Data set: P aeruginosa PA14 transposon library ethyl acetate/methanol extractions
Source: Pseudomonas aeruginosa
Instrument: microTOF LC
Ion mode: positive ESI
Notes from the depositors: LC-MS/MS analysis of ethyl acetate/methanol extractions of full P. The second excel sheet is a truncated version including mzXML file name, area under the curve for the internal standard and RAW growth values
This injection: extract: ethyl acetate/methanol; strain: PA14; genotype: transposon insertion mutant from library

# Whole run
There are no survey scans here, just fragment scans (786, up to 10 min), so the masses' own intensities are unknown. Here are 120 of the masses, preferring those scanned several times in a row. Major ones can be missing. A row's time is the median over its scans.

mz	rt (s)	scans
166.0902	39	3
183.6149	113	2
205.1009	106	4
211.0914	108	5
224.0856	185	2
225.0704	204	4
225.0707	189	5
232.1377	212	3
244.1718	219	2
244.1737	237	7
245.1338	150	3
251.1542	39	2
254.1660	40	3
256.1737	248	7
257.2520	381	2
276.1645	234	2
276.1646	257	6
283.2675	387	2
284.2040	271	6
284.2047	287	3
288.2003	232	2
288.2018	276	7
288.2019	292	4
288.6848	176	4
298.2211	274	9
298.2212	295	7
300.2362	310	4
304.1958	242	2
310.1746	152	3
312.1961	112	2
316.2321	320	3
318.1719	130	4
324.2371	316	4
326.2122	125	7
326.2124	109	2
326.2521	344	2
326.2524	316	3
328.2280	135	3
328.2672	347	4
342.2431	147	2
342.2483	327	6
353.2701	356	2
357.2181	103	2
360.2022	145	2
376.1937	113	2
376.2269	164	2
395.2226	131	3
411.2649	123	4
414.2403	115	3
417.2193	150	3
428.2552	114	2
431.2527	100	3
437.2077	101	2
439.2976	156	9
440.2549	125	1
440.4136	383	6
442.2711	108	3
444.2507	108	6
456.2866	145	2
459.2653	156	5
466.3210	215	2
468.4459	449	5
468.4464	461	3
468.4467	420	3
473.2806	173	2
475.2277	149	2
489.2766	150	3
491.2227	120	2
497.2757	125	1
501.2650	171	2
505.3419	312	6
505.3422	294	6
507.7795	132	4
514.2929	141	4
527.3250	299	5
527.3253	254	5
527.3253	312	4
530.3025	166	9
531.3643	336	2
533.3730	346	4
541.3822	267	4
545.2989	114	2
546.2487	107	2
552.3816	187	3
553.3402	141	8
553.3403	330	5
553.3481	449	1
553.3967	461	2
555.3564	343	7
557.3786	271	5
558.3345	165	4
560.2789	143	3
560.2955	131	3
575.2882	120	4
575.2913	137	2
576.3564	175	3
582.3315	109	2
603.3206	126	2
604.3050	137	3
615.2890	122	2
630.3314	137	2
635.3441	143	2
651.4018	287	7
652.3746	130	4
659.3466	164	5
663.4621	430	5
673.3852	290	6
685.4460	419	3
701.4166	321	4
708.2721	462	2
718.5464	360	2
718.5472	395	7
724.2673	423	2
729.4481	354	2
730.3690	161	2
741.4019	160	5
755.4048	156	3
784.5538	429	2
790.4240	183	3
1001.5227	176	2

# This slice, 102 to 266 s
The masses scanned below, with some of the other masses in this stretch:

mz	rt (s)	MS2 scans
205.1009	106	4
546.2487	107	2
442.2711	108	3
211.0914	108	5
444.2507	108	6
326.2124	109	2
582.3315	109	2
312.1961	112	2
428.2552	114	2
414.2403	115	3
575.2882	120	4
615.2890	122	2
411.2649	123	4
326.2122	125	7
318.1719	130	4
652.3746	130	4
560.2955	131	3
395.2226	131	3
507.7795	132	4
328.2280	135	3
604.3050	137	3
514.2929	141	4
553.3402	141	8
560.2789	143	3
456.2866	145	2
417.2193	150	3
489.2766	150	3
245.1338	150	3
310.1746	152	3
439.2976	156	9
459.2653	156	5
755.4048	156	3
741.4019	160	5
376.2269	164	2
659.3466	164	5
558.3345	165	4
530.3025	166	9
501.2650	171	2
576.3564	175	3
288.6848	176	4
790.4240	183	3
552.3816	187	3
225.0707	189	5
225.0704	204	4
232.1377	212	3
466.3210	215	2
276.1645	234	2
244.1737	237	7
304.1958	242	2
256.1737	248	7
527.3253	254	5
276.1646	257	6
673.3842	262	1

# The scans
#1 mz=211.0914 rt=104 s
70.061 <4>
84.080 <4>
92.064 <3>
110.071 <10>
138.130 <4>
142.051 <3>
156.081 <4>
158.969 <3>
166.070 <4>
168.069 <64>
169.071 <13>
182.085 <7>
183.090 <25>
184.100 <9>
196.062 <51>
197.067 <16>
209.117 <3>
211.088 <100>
Best ion formula, uncertain: C10H15N2OS+. Another ion of the same compound would help confirm this. Some main peaks are unassigned, so the spectrum may be mixed.

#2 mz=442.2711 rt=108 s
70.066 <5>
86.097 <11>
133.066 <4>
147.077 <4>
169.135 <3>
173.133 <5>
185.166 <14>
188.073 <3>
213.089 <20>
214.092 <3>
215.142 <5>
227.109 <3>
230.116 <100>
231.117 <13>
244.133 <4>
Peaks explained: 215.142 C15H19O+, 185.166 C10H21N2O+, 173.133 C13H17+, 86.097 C5H12N+, 70.066 C4H8N+. C20H36N5O6+; most likely C20H35N5O6 as [M+H]+. No structure assigned. Estimated probability 0.84.
Chance of each structure for C20H35N5O6 [M+H]+:
- CCC(C)C(N)C(=O)NC(C(=O)N1CCCC1C(=O)NC(CC(N)=O)C(=O)O)C(C)C (in silico) 0.06
- CC(C)CC(N)C(=O)NC(C(=O)N1CCCC1C(=O)NC(CC(N)=O)C(=O)O)C(C)C (in silico) 0.04
- other 0.90

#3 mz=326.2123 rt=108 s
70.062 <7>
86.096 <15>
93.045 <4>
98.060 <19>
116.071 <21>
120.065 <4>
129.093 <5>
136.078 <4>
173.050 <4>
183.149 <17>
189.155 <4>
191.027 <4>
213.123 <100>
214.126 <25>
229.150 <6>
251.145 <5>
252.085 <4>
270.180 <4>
Best ion formula, uncertain: C21H28NO2+. A better scan would help confirm this. Some main peaks are unassigned, so the spectrum may be mixed.

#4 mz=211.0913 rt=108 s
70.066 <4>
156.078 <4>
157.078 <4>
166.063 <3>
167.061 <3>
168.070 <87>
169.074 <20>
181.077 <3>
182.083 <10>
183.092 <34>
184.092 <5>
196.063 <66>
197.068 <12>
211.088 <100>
Best ion formula, uncertain: C10H15N2OS+. Another ion of the same compound would help confirm this.

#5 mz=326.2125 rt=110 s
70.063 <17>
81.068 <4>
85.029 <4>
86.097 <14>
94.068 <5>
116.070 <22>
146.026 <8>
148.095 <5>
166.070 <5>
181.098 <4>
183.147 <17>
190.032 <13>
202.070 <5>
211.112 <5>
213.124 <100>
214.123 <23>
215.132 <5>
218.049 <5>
Best ion formula, uncertain: C21H28NO2+. A better scan would help confirm this. Some main peaks are unassigned, so the spectrum may be mixed.

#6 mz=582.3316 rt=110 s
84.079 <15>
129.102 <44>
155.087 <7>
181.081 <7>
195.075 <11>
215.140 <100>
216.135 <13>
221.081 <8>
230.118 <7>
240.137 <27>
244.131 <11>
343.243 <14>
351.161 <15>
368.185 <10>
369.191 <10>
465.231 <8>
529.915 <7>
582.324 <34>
C26H44N7O8+; most likely C26H43N7O8 as [M+H]+. No structure assigned. A better scan would help confirm this. Estimated probability 0.91.
Chance of each structure for C26H43N7O8 [M+H]+:
- CC(C)C(NC(=O)C1CCCN1C(=O)C(CCCCN)NC(=O)C(CCC(N)=O)NC(=O)C1CCC(=O)N1)C(=O)O (in silico) 0.15
- other 0.85

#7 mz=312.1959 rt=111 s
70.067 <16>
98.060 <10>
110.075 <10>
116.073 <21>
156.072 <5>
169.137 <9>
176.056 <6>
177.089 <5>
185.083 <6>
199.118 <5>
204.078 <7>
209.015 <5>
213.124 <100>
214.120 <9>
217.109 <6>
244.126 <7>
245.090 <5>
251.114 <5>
Tentatively Val-pro-pro, CC(C)C(N)C(=O)N1CCCC1C(=O)N1CCCC1C(=O)O or a related isomer (C15H25N3O4, [M+H]+). A better scan would help confirm this. Estimated probability 0.57.
Chance of each structure for C15H25N3O4 [M+H]+:
- Val-pro-pro, CC(C)C(N)C(=O)N1CCCC1C(=O)N1CCCC1C(=O)O 0.27
- CCCC(N)C(=O)N1CCCC1C(=O)N1CCCC1C(=O)O (in silico) 0.03
- other 0.70

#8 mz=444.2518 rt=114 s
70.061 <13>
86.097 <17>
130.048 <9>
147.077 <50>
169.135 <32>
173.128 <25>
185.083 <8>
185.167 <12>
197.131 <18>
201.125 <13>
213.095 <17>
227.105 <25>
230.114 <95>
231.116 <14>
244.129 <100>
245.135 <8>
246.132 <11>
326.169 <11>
Assigned ions: 244.129 C10H18N3O4+, 230.114 C9H16N3O4+, 169.135 C9H17N2O+, 147.077 C5H11N2O3+. C19H34N5O7+; most likely C19H33N5O7 as [M+H]+. No structure assigned. Estimated probability 0.89.
Chance of each structure for C19H33N5O7 [M+H]+:
- CCC(C)C(NC(=O)C(N)CO)C(=O)N1CCCC1C(=O)NC(CCC(N)=O)C(=O)O (in silico) 0.09
- CC(C)CC(NC(=O)C(N)CO)C(=O)N1CCCC1C(=O)NC(CCC(N)=O)C(=O)O (in silico) 0.06
- other 0.85

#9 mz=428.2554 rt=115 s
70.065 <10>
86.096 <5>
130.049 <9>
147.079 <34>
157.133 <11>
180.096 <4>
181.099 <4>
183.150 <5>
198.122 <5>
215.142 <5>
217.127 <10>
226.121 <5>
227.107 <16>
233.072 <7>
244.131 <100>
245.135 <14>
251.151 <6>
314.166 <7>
C19H34N5O6+; most likely C19H33N5O6 as [M+H]+. No structure assigned. A better scan would help confirm this. Estimated probability 0.78.
Chance of each structure for C19H33N5O6 [M+H]+:
- CCC(C)C(NC(=O)C(C)N)C(=O)N1CCCC1C(=O)NC(CCC(N)=O)C(=O)O (in silico) 0.09
- CC(C)CC(NC(=O)C(C)N)C(=O)N1CCCC1C(=O)NC(CCC(N)=O)C(=O)O (in silico) 0.06
- other 0.85

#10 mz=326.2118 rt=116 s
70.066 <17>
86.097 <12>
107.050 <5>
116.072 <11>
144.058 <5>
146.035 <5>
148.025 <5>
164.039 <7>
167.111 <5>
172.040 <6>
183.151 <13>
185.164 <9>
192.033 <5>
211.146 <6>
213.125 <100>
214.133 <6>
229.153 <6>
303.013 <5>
Best ion formula, uncertain: C16H28N3O4+. A better scan would help confirm this. Estimated probability 0.80.
Chance of each structure for C16H27N3O4 [M+H]+:
- Ile-Pro-Pro, CCC(C)C(N)C(=O)N1CCCC1C(=O)N1CCCC1C(=O)O 0.25
- Leu-Pro-Pro, CC(C)CC(N)C(=O)N1CCCC1C(=O)N1CCCC1C(=O)O 0.24
- other 0.51

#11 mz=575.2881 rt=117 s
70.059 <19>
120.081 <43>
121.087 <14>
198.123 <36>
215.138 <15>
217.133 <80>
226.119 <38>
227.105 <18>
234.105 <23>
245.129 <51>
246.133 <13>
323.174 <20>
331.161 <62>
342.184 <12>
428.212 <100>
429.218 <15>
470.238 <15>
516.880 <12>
Tentatively NC(=O)CCC(NC(=O)C1CCCN1C(=O)C1CCCN1C(=O)C(N)Cc1ccccc1)C(=O)NC(CO)C(=O)O or a related isomer (C27H38N6O8, [M+H]+). Estimated probability 0.64. Likely class: Polypeptides. A better scan would help confirm this.

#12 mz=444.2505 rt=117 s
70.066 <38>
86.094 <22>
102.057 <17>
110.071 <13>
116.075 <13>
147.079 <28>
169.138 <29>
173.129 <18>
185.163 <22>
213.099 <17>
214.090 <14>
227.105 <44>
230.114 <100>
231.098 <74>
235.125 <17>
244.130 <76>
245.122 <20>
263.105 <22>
C19H34N5O7+; most likely C19H33N5O7 as [M+H]+. No structure assigned. A better scan would help confirm this. Estimated probability 0.82.
Chance of each structure for C19H33N5O7 [M+H]+:
- CC(C)C(NC(=O)C1CCCN1C(=O)C(NC(=O)C(N)CCC(N)=O)C(C)O)C(=O)O (in silico) 0.11
- other 0.89

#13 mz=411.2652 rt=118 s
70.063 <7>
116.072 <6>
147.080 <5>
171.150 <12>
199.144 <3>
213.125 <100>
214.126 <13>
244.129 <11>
Assigned ions: 244.129 C10H18N3O4+, 171.150 C9H19N2O+, 147.080 C10H11O+, 116.072 C5H10NO2+. Tentatively CC(C)C(N)C(=O)NC(C(=O)N1CCCC1C(=O)N1CCCC1C(=O)O)C(C)C or a related isomer (C20H34N4O5, [M+H]+). Estimated probability 0.69.

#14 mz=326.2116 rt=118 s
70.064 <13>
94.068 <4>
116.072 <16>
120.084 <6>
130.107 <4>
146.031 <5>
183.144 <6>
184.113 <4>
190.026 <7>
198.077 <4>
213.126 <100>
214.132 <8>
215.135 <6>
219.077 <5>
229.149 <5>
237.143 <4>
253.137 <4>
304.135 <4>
C16H28N3O4+; most likely C16H27N3O4 as [M+H]+. No structure assigned. A better scan would help confirm this. Estimated probability 0.73.
Chance of each structure for C16H27N3O4 [M+H]+:
- Ile-Pro-Pro, CCC(C)C(N)C(=O)N1CCCC1C(=O)N1CCCC1C(=O)O 0.25
- Leu-Pro-Pro, CC(C)CC(N)C(=O)N1CCCC1C(=O)N1CCCC1C(=O)O 0.23
- other 0.52

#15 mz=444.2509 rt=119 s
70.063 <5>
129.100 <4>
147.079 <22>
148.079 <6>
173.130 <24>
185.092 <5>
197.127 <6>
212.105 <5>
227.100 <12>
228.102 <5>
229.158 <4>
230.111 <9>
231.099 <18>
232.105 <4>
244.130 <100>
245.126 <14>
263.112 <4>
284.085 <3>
C19H34N5O7+; most likely C19H33N5O7 as [M+H]+. No structure assigned. A better scan would help confirm this. Estimated probability 0.73.
Chance of each structure for C19H33N5O7 [M+H]+:
- CC(C)C(NC(=O)C(N)C(C)O)C(=O)N1CCCC1C(=O)NC(CCC(N)=O)C(=O)O (in silico) 0.06
- CCC(C)C(NC(=O)C(N)CO)C(=O)N1CCCC1C(=O)NC(CCC(N)=O)C(=O)O (in silico) 0.04
- other 0.90

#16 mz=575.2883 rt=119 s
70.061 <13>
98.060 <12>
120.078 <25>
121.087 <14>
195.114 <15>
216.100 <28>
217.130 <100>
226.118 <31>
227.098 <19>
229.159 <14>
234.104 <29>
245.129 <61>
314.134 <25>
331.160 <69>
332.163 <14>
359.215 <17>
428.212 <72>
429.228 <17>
Neutral losses: C6H10O4 to 429.228. Tentatively NC(=O)CCC(NC(=O)C1CCCN1C(=O)C1CCCN1C(=O)C(N)Cc1ccccc1)C(=O)NC(CO)C(=O)O or a related isomer (C27H38N6O8, [M+H]+). A better scan would help confirm this. Estimated probability 0.68.

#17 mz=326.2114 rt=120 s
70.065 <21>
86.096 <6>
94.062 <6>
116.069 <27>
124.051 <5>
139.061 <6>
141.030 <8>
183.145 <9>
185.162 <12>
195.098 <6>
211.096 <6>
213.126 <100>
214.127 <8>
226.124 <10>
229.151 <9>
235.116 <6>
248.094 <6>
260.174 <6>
C16H28N3O4+; most likely C16H27N3O4 as [M+H]+. No structure assigned. A better scan would help confirm this. Estimated probability 0.76.
Chance of each structure for C16H27N3O4 [M+H]+:
- Ile-Pro-Pro, CCC(C)C(N)C(=O)N1CCCC1C(=O)N1CCCC1C(=O)O 0.25
- Leu-Pro-Pro, CC(C)CC(N)C(=O)N1CCCC1C(=O)N1CCCC1C(=O)O 0.25
- other 0.50

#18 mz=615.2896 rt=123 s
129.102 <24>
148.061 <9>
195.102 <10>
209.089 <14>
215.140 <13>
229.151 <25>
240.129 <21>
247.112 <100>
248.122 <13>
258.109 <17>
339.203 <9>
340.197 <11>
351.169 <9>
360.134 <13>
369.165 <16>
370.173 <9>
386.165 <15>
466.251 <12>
C26H43N6O9S+; most likely C26H42N6O9S as [M+H]+. No structure assigned. A better scan would help confirm this. Estimated probability 0.83.
Chance of each structure for C26H42N6O9S [M+H]+:
- CSCCC(NC(=O)C1CCCN1C(=O)C(CCC(=O)O)NC(=O)C(CCCCN)NC(=O)C1CCC(=O)N1)C(=O)O (in silico) 0.19
- other 0.81

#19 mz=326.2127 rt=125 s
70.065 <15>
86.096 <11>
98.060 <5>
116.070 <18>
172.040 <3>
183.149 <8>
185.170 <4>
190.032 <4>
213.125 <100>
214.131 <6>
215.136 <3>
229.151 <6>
Fragments: 213.125 C10H17N2O3+, 183.149 C10H19N2O+, 116.070 C5H10NO2+, 98.060 C5H8NO+, 86.096 C5H12N+, 70.065 C4H8N+. Tentatively Ile-Pro-Pro, CCC(C)C(N)C(=O)N1CCCC1C(=O)N1CCCC1C(=O)O or a related isomer (C16H27N3O4, [M+H]+). Estimated probability 0.51.
Chance of each structure for C16H27N3O4 [M+H]+:
- Ile-Pro-Pro, CCC(C)C(N)C(=O)N1CCCC1C(=O)N1CCCC1C(=O)O 0.32
- Leu-Pro-Pro, CC(C)CC(N)C(=O)N1CCCC1C(=O)N1CCCC1C(=O)O 0.26
- other 0.42

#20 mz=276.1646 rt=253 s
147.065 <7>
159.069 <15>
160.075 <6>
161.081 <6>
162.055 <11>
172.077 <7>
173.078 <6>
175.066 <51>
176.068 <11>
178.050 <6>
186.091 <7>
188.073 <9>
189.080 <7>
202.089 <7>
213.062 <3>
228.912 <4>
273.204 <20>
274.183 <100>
Likely calcium adduct ion: CaC15H26NO+. A better scan would help confirm this. Estimated probability 0.68.

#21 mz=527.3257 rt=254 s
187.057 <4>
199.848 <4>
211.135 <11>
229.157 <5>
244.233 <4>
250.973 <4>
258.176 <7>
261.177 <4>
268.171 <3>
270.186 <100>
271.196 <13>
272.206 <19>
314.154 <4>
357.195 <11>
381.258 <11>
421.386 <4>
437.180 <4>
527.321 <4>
Peaks explained: 381.258 C20H38NaO5+, 211.135 C12H19O3+. Tentatively Rha-C10-C10, CCCCCCCC(CC(=O)O)OC(=O)CC(CCCCCCC)OC1OC(C)C(O)C(O)C1O or a related isomer (C26H48O9, [M+Na]+). Estimated probability 0.55.

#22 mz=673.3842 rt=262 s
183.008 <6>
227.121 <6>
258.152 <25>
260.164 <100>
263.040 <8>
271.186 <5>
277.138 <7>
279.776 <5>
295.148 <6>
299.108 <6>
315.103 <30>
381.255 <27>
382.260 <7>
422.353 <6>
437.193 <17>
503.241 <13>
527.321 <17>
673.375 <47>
Neutral losses: C6H10O4 to 527.321. Best ion formula, uncertain: C32H58NaO13+. A better scan would help confirm this. Estimated probability 0.65.
Chance of each structure for C32H58O13 [M+Na]+:
- Rha-Rha-C10-C10, CCCCCCCC(CC(=O)O)OC(=O)CC(CCCCCCC)OC1OC(C)C(O)C(O)C1OC1OC(C)C(O)C(O)C1O 0.35
- CCCCCCCC(CC(=O)O)OC(=O)CC(CCCCCCC)OC1OC(C)C(O)C(OC2OC(C)C(O)C(O)C2O)C1O 0.03
- CCCCCCCC(CC(=O)O)OC(=O)CC(CCCCCCC)OC1(OC2OC(C)C(O)C(O)C2O)COC(C)C(O)C1O 0.03
- other 0.59

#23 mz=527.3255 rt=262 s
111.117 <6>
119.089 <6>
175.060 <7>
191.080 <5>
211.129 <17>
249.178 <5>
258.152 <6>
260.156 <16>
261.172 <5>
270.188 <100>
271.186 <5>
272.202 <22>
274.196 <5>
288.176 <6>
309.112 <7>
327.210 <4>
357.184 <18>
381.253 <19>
Best ion formula, uncertain: C26H48NaO9+. A better scan would help confirm this. Some main peaks are unassigned, so the spectrum may be mixed.

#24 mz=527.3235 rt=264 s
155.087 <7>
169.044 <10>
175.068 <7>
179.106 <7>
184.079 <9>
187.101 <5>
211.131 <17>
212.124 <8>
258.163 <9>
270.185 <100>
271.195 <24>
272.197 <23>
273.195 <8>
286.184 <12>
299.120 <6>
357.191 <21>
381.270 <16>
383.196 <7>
Tentatively Rha-C10-C10, CCCCCCCC(CC(=O)O)OC(=O)CC(CCCCCCC)OC1OC(C)C(O)C(O)C1O or a related isomer (C26H48O9, [M+Na]+). A better scan would help confirm this. Estimated probability 0.69.
Chance of each structure for C26H48O9 [M+Na]+:
- Rha-C10-C10, CCCCCCCC(CC(=O)O)OC(=O)CC(CCCCCCC)OC1OC(C)C(O)C(O)C1O 0.33
- other 0.67

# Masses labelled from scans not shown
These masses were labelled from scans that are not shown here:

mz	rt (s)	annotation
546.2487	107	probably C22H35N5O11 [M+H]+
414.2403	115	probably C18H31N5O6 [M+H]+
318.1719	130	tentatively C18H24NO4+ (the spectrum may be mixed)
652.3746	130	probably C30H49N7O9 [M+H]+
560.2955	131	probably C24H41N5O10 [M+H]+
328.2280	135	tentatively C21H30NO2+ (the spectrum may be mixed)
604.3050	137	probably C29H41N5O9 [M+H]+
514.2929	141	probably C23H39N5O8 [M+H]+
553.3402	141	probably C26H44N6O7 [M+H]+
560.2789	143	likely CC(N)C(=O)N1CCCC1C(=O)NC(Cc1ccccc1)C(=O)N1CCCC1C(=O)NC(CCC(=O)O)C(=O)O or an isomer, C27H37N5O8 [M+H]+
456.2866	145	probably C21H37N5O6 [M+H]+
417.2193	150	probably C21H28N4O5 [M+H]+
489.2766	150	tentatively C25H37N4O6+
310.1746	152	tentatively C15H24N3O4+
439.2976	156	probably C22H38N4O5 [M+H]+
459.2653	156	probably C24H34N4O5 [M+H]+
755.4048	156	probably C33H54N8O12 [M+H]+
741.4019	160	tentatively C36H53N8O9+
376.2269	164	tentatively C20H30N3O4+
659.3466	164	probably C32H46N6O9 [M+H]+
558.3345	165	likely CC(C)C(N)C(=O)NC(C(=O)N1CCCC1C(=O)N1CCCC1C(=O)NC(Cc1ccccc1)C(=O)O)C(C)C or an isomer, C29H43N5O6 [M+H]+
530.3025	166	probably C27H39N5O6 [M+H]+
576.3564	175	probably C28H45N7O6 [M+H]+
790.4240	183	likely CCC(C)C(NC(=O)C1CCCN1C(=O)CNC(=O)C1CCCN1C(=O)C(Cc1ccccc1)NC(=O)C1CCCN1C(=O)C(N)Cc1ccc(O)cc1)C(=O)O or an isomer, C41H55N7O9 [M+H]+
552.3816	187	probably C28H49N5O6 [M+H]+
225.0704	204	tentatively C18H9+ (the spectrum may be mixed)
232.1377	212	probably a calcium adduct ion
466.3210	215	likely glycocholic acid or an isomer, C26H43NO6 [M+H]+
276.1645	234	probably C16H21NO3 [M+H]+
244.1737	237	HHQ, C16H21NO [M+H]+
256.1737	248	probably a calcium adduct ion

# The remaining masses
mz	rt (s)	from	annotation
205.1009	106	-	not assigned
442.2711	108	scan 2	probably C20H35N5O6 [M+H]+
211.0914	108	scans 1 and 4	tentatively C10H15N2OS+ (the spectrum may be mixed)
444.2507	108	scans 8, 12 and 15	probably C19H33N5O7 [M+H]+
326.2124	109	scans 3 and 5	tentatively C21H28NO2+ (the spectrum may be mixed)
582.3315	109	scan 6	probably C26H43N7O8 [M+H]+
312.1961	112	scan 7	tentatively Val-pro-pro or an isomer, C15H25N3O4 [M+H]+
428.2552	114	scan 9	probably C19H33N5O6 [M+H]+
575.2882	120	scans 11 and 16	tentatively NC(=O)CCC(NC(=O)C1CCCN1C(=O)C1CCCN1C(=O)C(N)Cc1ccccc1)C(=O)NC(CO)C(=O)O or an isomer, C27H38N6O8 [M+H]+
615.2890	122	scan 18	probably C26H42N6O9S [M+H]+
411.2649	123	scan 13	tentatively CC(C)C(N)C(=O)NC(C(=O)N1CCCC1C(=O)N1CCCC1C(=O)O)C(C)C or an isomer, C20H34N4O5 [M+H]+
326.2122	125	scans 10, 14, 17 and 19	tentatively Ile-Pro-Pro or an isomer, C16H27N3O4 [M+H]+
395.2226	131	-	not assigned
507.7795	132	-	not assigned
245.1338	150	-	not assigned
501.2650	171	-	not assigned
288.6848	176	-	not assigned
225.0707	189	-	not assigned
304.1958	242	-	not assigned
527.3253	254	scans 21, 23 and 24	tentatively Rha-C10-C10 or an isomer, C26H48O9 [M+Na]+
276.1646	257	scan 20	probably a calcium adduct ion
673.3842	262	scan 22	tentatively C32H58NaO13+